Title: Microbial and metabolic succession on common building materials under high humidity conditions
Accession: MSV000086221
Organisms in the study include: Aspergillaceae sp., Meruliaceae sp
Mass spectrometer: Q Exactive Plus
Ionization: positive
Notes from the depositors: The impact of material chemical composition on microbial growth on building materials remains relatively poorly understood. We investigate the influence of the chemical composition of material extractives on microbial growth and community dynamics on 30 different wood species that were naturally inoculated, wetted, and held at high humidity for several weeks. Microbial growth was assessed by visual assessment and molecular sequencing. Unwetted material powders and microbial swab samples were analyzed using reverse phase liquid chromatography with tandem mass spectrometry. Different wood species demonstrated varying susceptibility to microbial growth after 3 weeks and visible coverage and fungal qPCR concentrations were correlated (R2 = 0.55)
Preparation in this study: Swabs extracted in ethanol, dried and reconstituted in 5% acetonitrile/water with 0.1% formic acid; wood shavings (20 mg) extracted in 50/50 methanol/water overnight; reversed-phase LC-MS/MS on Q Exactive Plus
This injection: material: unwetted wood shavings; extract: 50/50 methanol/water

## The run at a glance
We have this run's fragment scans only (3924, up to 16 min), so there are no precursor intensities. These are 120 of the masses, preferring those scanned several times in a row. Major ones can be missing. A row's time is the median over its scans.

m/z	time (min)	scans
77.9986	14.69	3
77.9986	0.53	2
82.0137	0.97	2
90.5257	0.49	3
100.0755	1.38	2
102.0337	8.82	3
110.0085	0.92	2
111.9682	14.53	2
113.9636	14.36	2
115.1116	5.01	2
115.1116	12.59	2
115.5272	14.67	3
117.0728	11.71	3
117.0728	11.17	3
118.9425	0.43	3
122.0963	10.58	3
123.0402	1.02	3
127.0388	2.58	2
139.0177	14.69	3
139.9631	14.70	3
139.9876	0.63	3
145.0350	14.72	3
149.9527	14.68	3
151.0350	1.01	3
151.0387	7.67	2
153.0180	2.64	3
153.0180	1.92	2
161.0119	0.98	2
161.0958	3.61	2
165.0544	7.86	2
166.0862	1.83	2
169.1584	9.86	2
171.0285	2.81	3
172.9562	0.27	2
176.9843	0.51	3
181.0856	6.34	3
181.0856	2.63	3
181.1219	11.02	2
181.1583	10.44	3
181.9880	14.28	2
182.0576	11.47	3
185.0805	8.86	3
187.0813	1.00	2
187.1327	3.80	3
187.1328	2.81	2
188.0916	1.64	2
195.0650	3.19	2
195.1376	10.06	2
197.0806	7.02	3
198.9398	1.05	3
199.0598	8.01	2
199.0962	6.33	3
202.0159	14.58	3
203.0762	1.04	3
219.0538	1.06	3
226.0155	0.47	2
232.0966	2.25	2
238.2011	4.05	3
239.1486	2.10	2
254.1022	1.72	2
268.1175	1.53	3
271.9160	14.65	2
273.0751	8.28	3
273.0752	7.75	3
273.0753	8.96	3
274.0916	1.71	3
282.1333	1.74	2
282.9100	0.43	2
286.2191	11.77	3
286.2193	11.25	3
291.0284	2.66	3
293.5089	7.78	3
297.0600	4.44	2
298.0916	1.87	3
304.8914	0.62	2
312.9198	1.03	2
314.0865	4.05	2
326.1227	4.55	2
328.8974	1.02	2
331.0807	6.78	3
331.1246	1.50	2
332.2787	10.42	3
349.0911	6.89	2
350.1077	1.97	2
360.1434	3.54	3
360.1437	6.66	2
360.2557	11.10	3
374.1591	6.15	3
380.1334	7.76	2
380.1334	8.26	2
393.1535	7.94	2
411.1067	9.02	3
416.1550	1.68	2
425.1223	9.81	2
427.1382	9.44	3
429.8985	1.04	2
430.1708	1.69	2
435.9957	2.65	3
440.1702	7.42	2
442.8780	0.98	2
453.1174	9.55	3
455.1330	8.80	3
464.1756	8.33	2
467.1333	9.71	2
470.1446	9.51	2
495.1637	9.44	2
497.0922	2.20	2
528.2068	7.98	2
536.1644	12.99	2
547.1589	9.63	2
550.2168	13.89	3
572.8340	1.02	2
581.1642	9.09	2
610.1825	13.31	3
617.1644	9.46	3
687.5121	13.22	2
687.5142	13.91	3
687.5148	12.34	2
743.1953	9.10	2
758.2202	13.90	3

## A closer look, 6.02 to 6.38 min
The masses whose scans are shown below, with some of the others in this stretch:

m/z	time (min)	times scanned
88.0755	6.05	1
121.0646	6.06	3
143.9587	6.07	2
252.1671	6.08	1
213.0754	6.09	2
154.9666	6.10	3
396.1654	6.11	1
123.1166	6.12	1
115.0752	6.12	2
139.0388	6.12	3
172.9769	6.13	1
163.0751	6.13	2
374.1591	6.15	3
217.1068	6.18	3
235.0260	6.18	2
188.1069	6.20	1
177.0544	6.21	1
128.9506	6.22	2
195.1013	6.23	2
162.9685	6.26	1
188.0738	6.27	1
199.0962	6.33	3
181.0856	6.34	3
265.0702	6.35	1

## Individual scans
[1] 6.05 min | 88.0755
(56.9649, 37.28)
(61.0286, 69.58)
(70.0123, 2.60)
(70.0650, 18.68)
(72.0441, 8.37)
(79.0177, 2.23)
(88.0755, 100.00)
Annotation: Ion C4H10NO+, likely [M+H]+ of C4H9NO; structure open.

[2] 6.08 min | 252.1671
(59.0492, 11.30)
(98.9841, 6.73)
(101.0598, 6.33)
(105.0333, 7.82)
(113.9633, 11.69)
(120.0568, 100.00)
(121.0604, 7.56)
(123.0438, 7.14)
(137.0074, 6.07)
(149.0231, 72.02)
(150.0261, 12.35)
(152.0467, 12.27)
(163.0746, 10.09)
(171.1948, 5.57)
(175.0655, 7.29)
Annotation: Low-mass fragments fit 101.0598 C5H9O2+, 59.0492 C3H7O+. Formula: undetermined. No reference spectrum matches.

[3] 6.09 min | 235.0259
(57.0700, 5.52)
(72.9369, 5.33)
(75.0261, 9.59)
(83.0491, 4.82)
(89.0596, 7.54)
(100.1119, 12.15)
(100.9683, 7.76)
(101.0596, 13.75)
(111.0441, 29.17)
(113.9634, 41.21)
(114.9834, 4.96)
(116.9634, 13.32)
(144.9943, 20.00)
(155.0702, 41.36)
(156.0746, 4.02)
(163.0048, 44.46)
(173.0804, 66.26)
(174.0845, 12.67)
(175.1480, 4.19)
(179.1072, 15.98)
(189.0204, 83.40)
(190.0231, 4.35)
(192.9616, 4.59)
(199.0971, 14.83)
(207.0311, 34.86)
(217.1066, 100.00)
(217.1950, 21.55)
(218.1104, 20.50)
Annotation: Precursor loses CO to 207.0311, CH2O2 to 189.0204, SO3 to 155.0702. Low-mass fragments fit 155.0702 C8H11O3+, 111.0441 C6H7O2+, 101.0596 C5H9O2+, 89.0596 C4H9O2+, 57.0700 C4H9+. Formula: undetermined. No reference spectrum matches.

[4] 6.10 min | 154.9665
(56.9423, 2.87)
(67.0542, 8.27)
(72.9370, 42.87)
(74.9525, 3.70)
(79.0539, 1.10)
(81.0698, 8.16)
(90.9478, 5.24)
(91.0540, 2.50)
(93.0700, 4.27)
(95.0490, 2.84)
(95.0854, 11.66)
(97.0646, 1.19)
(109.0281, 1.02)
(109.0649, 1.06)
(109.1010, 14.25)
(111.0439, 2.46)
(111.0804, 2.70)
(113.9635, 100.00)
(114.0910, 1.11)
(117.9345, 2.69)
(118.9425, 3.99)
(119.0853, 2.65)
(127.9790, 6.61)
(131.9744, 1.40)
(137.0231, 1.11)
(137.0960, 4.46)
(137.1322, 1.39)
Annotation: Reads as inorganic or metal-containing ion. Estimated probability 0.80.

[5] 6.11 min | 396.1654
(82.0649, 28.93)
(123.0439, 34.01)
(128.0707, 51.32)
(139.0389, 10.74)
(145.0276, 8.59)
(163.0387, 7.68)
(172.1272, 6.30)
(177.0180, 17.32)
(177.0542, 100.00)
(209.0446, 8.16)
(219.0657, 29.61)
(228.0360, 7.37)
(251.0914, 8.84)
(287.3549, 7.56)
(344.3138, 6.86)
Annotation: Tentative composition C19H26NO8+. Estimated probability 0.64.
Peak assignments: 123.0439 C7H7O2+; 139.0389 C7H7O3+; 145.0276 C9H5O2+; 163.0387 C9H7O3+; 177.0180 C9H5O4+; 177.0542 C10H9O3+; 209.0446 C10H9O5+; 219.0657 C12H11O4+; 251.0914 C13H15O5+

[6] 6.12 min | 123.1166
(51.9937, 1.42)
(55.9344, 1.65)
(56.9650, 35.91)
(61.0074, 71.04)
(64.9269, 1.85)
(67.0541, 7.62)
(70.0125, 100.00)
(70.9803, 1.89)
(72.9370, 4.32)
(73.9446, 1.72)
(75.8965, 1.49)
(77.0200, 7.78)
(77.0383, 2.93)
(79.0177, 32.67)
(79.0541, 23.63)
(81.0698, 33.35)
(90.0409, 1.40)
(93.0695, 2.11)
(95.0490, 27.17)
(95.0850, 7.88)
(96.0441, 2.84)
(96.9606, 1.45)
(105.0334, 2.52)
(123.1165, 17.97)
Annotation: Tentative composition C9H15+. Possibly formed in the source.

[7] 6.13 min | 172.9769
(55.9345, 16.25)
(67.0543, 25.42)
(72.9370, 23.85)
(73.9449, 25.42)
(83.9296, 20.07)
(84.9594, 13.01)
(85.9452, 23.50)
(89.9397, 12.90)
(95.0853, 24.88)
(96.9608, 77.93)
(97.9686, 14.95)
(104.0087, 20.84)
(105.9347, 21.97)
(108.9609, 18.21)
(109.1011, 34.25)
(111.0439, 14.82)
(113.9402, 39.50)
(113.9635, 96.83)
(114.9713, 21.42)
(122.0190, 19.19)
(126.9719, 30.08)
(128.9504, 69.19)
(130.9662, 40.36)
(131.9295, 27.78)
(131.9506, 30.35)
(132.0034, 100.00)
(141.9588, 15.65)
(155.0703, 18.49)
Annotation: Reads as inorganic or metal-containing ion. Estimated probability 0.80.

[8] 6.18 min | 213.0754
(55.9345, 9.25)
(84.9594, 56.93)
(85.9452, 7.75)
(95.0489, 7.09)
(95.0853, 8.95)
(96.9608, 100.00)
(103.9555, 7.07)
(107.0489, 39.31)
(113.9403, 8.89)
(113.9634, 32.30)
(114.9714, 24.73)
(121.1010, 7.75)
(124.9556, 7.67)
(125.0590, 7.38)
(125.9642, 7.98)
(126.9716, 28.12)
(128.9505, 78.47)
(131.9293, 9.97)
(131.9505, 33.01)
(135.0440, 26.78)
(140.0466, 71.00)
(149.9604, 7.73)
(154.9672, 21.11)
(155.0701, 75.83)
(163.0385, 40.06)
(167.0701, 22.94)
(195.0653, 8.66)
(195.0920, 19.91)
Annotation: Ion C10H13O5+, likely [M+H]+ of C10H12O5; structure open. Some main peaks are unassigned, so the spectrum may be mixed.

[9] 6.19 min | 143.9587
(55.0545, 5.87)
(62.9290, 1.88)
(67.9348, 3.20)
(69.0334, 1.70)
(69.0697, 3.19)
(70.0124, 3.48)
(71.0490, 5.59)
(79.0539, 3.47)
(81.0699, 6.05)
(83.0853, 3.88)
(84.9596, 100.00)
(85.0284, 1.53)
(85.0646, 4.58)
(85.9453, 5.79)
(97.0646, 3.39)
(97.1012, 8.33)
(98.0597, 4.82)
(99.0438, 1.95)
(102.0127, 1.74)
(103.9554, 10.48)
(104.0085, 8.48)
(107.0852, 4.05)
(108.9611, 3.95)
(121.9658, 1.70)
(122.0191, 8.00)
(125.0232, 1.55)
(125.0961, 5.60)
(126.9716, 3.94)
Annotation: Formula: undetermined. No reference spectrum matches.

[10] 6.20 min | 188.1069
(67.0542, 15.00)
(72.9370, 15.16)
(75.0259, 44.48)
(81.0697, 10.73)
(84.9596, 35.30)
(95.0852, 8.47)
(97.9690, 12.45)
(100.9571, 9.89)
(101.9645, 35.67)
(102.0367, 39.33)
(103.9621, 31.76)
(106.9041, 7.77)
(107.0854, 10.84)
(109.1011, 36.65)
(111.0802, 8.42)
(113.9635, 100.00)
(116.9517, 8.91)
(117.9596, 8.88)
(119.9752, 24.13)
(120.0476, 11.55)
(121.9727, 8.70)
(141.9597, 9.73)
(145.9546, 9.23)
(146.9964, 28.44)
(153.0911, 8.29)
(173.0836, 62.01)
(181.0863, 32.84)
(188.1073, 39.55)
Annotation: Low-mass fragments fit 109.1011 C8H13+, 107.0854 C8H11+, 95.0852 C7H11+, 81.0697 C6H9+, 67.0542 C5H7+. Formula: undetermined. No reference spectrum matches.

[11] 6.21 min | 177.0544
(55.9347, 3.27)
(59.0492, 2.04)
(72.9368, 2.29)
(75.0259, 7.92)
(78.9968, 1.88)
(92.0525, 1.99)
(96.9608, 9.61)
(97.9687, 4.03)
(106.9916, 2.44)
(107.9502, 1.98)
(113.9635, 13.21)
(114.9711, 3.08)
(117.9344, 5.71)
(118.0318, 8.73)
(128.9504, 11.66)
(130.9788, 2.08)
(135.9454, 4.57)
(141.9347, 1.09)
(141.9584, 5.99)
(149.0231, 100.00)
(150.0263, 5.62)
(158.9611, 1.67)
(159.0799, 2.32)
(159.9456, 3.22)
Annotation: [M+H-H2O]+ of C10H10O4; probably Monoethyl phthalate, CCOC(=O)c1ccccc1C(=O)O or a near isomer. Estimated probability 0.77.
Peak assignments: 149.0231 C8H5O3+ (C2H4 lost)
Possible structures for C10H10O4 [M+H-H2O]+ (probability): Monoethyl phthalate, CCOC(=O)c1ccccc1C(=O)O: 26%; other: 74%

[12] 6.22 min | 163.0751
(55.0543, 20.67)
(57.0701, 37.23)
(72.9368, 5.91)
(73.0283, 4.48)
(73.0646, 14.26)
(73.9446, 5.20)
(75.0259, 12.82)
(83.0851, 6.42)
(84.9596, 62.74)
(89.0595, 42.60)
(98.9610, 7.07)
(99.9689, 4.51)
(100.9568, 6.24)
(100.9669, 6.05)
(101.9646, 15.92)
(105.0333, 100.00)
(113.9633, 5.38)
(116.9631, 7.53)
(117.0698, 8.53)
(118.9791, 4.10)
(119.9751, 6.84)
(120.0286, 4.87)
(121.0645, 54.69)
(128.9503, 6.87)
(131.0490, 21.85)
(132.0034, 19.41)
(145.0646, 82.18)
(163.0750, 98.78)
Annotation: Ion C10H11O2+, likely [M+H]+ of C10H10O2; structure open. Estimated probability 0.79.
Peak assignments: 55.0543 C4H7+; 73.0283 C3H5O2+ (C7H6 lost); 105.0333 C7H5O+ (C3H6O lost); 117.0698 C9H9+ (CH2O2 lost); 121.0645 C8H9O+ (C2H2O lost); 131.0490 C9H7O+ (CH4O lost); 145.0646 C10H9O+ (H2O lost); 163.0750 C10H11O2+ (precursor)
Possible structures for C10H10O2 [M+H]+ (probability): Benzoylacetone, CC(=O)CC(=O)c1ccccc1: 34%; other: 66%

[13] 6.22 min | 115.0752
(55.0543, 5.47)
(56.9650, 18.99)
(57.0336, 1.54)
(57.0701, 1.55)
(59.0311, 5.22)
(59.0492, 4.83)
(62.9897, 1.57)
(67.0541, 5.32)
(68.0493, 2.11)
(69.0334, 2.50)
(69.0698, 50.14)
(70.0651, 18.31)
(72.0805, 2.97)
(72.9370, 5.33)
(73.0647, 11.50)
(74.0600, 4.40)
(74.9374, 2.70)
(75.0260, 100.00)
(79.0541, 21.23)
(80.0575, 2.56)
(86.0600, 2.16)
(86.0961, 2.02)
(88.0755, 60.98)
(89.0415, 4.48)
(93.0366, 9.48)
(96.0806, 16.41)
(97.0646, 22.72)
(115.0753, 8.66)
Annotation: Precursor loses H2O to 97.0646, 2 H2O to 79.0541, C2H2O to 73.0647, CH2O2 to 69.0698. Low-mass fragments fit 97.0646 C6H9O+, 73.0647 C4H9O+, 70.0651 C4H8N+, 69.0698 C5H9+, 67.0541 C5H7+, 55.0543 C4H7+. Possible markers: 70.0651 (proline immonium). Formula: undetermined. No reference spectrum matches.

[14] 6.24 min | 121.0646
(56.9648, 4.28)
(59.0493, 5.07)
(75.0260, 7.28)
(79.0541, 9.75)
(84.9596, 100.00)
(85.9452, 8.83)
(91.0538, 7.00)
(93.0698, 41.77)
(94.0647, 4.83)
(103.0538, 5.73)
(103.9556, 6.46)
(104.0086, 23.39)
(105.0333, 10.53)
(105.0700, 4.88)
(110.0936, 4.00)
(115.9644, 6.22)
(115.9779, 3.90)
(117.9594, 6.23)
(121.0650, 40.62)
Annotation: Ion formula C8H9O+; adduct and structure open. This scan alone may not settle the call. Some main peaks are unassigned, so the spectrum may be mixed.

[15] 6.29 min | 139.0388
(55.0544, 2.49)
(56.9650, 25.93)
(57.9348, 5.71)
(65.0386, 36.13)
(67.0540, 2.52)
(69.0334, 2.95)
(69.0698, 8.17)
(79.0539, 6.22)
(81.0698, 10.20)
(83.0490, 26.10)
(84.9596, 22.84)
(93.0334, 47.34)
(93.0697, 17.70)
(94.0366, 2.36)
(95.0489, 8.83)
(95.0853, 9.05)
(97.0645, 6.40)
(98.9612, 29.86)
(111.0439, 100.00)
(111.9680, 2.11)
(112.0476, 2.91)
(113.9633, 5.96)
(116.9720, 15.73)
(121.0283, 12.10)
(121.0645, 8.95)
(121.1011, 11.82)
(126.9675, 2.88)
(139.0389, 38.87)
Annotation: Tentatively 3,4-Dihydroxybenzaldehyde, O=Cc1ccc(O)c(O)c1 (C7H6O3, [M+H]+). Estimated probability 0.59.
Peak assignments: 65.0386 C5H5+ (C2H2O3 lost); 83.0490 C5H7O+ (C2O2 lost); 93.0334 C6H5O+ (CH2O2 lost); 95.0489 C6H7O+ (CO2 lost); 111.0439 C6H7O2+ (CO lost); 121.0283 C7H5O2+ (H2O lost); 139.0389 C7H7O3+ (precursor)
Possible structures for C7H6O3 [M+H]+ (probability): 3,4-Dihydroxybenzaldehyde, O=Cc1ccc(O)c(O)c1: 59%; 2,3-Dihydroxybenzaldehyde, O=Cc1cccc(O)c1O: 6%; 2,5-Dihydroxybenzaldehyde, O=Cc1cc(O)ccc1O: 4%; other: 31%

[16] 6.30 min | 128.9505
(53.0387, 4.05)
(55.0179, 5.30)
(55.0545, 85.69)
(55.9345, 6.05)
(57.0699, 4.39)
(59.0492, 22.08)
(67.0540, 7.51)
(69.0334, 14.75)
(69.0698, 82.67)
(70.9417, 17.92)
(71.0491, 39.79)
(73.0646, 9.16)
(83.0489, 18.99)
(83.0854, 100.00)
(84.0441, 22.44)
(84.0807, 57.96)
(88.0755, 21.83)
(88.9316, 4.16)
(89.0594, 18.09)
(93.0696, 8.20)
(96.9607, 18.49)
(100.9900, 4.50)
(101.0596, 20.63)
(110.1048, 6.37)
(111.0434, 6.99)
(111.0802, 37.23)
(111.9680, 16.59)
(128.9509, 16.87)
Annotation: Formula: undetermined. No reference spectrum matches.

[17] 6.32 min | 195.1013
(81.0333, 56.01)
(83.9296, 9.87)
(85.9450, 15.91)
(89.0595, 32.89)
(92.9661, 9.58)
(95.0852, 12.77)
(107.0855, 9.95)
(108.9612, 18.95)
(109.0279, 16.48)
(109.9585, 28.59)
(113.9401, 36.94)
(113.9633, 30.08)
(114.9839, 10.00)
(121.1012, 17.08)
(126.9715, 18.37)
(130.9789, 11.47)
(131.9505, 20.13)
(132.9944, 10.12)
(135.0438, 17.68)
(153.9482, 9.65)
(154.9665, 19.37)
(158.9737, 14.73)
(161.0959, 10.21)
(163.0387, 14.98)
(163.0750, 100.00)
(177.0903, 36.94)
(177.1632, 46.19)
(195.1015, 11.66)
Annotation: Ion C11H15O3+, likely [M+H]+ of C11H14O3; structure open.

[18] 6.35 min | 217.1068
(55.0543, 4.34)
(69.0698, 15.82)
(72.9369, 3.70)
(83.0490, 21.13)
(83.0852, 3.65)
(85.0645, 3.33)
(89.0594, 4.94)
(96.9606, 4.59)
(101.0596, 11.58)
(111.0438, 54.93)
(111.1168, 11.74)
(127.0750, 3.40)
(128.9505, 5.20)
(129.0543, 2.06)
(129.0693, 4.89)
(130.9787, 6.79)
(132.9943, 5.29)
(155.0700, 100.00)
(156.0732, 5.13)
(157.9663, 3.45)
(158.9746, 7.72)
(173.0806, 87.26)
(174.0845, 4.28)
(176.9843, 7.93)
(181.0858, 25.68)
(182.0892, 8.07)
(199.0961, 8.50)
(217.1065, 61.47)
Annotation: Tentatively Lactone G (AA-DEG), O=C1CCCCC(=O)OCCOCCO1 (C10H16O5, [M+H]+). Estimated probability 0.60.
Peak assignments: 55.0543 C4H7+; 69.0698 C5H9+; 83.0490 C5H7O+; 89.0594 C4H9O2+; 101.0596 C5H9O2+; 111.0438 C6H7O2+; 111.1168 C8H15+; 155.0700 C8H11O3+ (C2H6O2 lost); 173.0806 C8H13O4+ (C2H4O lost); 181.0858 C10H13O3+ (2 H2O lost); 199.0961 C10H15O4+ (H2O lost); 217.1065 C10H17O5+ (precursor)
Possible structures for C10H16O5 [M+H]+ (probability): Lactone G (AA-DEG), O=C1CCCCC(=O)OCCOCCO1: 60%; other: 40%

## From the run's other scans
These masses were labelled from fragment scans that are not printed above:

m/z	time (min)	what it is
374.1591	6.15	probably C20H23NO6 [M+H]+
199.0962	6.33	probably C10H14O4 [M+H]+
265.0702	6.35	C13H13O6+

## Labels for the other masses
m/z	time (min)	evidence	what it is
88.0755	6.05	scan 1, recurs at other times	probably C4H9NO [M+H]+ (perhaps background, or a peak's tail)
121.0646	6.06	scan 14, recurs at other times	probably C8H9O+ (the spectrum may be mixed) (perhaps background, or a peak's tail)
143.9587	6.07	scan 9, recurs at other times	unknown (perhaps background, or a peak's tail)
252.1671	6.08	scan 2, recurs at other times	unknown (perhaps background, or a peak's tail)
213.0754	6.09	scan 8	probably C10H12O5 [M+H]+ (the spectrum may be mixed)
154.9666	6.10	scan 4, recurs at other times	probably an inorganic or metal-containing ion (perhaps background, or a peak's tail)
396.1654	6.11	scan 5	tentatively C19H26NO8+
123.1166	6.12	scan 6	tentatively C9H15+
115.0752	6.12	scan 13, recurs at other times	unknown (perhaps background, or a peak's tail)
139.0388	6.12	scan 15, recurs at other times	tentatively 3,4-Dihydroxybenzaldehyde, C7H6O3 [M+H]+ (perhaps background, or a peak's tail)
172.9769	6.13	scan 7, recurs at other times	probably an inorganic or metal-containing ion (perhaps background, or a peak's tail)
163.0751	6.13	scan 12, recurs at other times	probably C10H10O2 [M+H]+ (perhaps background, or a peak's tail)
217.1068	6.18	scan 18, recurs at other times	tentatively Lactone G (AA-DEG), C10H16O5 [M+H]+, usually a lab contaminant (perhaps background, or a peak's tail)
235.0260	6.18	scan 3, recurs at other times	unknown (perhaps background, or a peak's tail)
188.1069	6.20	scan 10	unknown
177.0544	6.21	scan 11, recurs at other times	likely Monoethyl phthalate or an isomer, C10H10O4 [M+H-H2O]+, usually a lab contaminant (perhaps background, or a peak's tail)
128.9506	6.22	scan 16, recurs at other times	unknown (perhaps background, or a peak's tail)
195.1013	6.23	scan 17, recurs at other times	probably C11H14O3 [M+H]+ (perhaps background, or a peak's tail)
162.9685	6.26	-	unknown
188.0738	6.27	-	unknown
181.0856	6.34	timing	probably [M+H-H2O]+ of the molecule that gives 199.0962 (C10H14O4)

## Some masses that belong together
- At 6.33 min, 2 masses probably come from one molecule, C10H14O4: 199.0962 [M+H]+ and 181.0856 [M+H-H2O]+.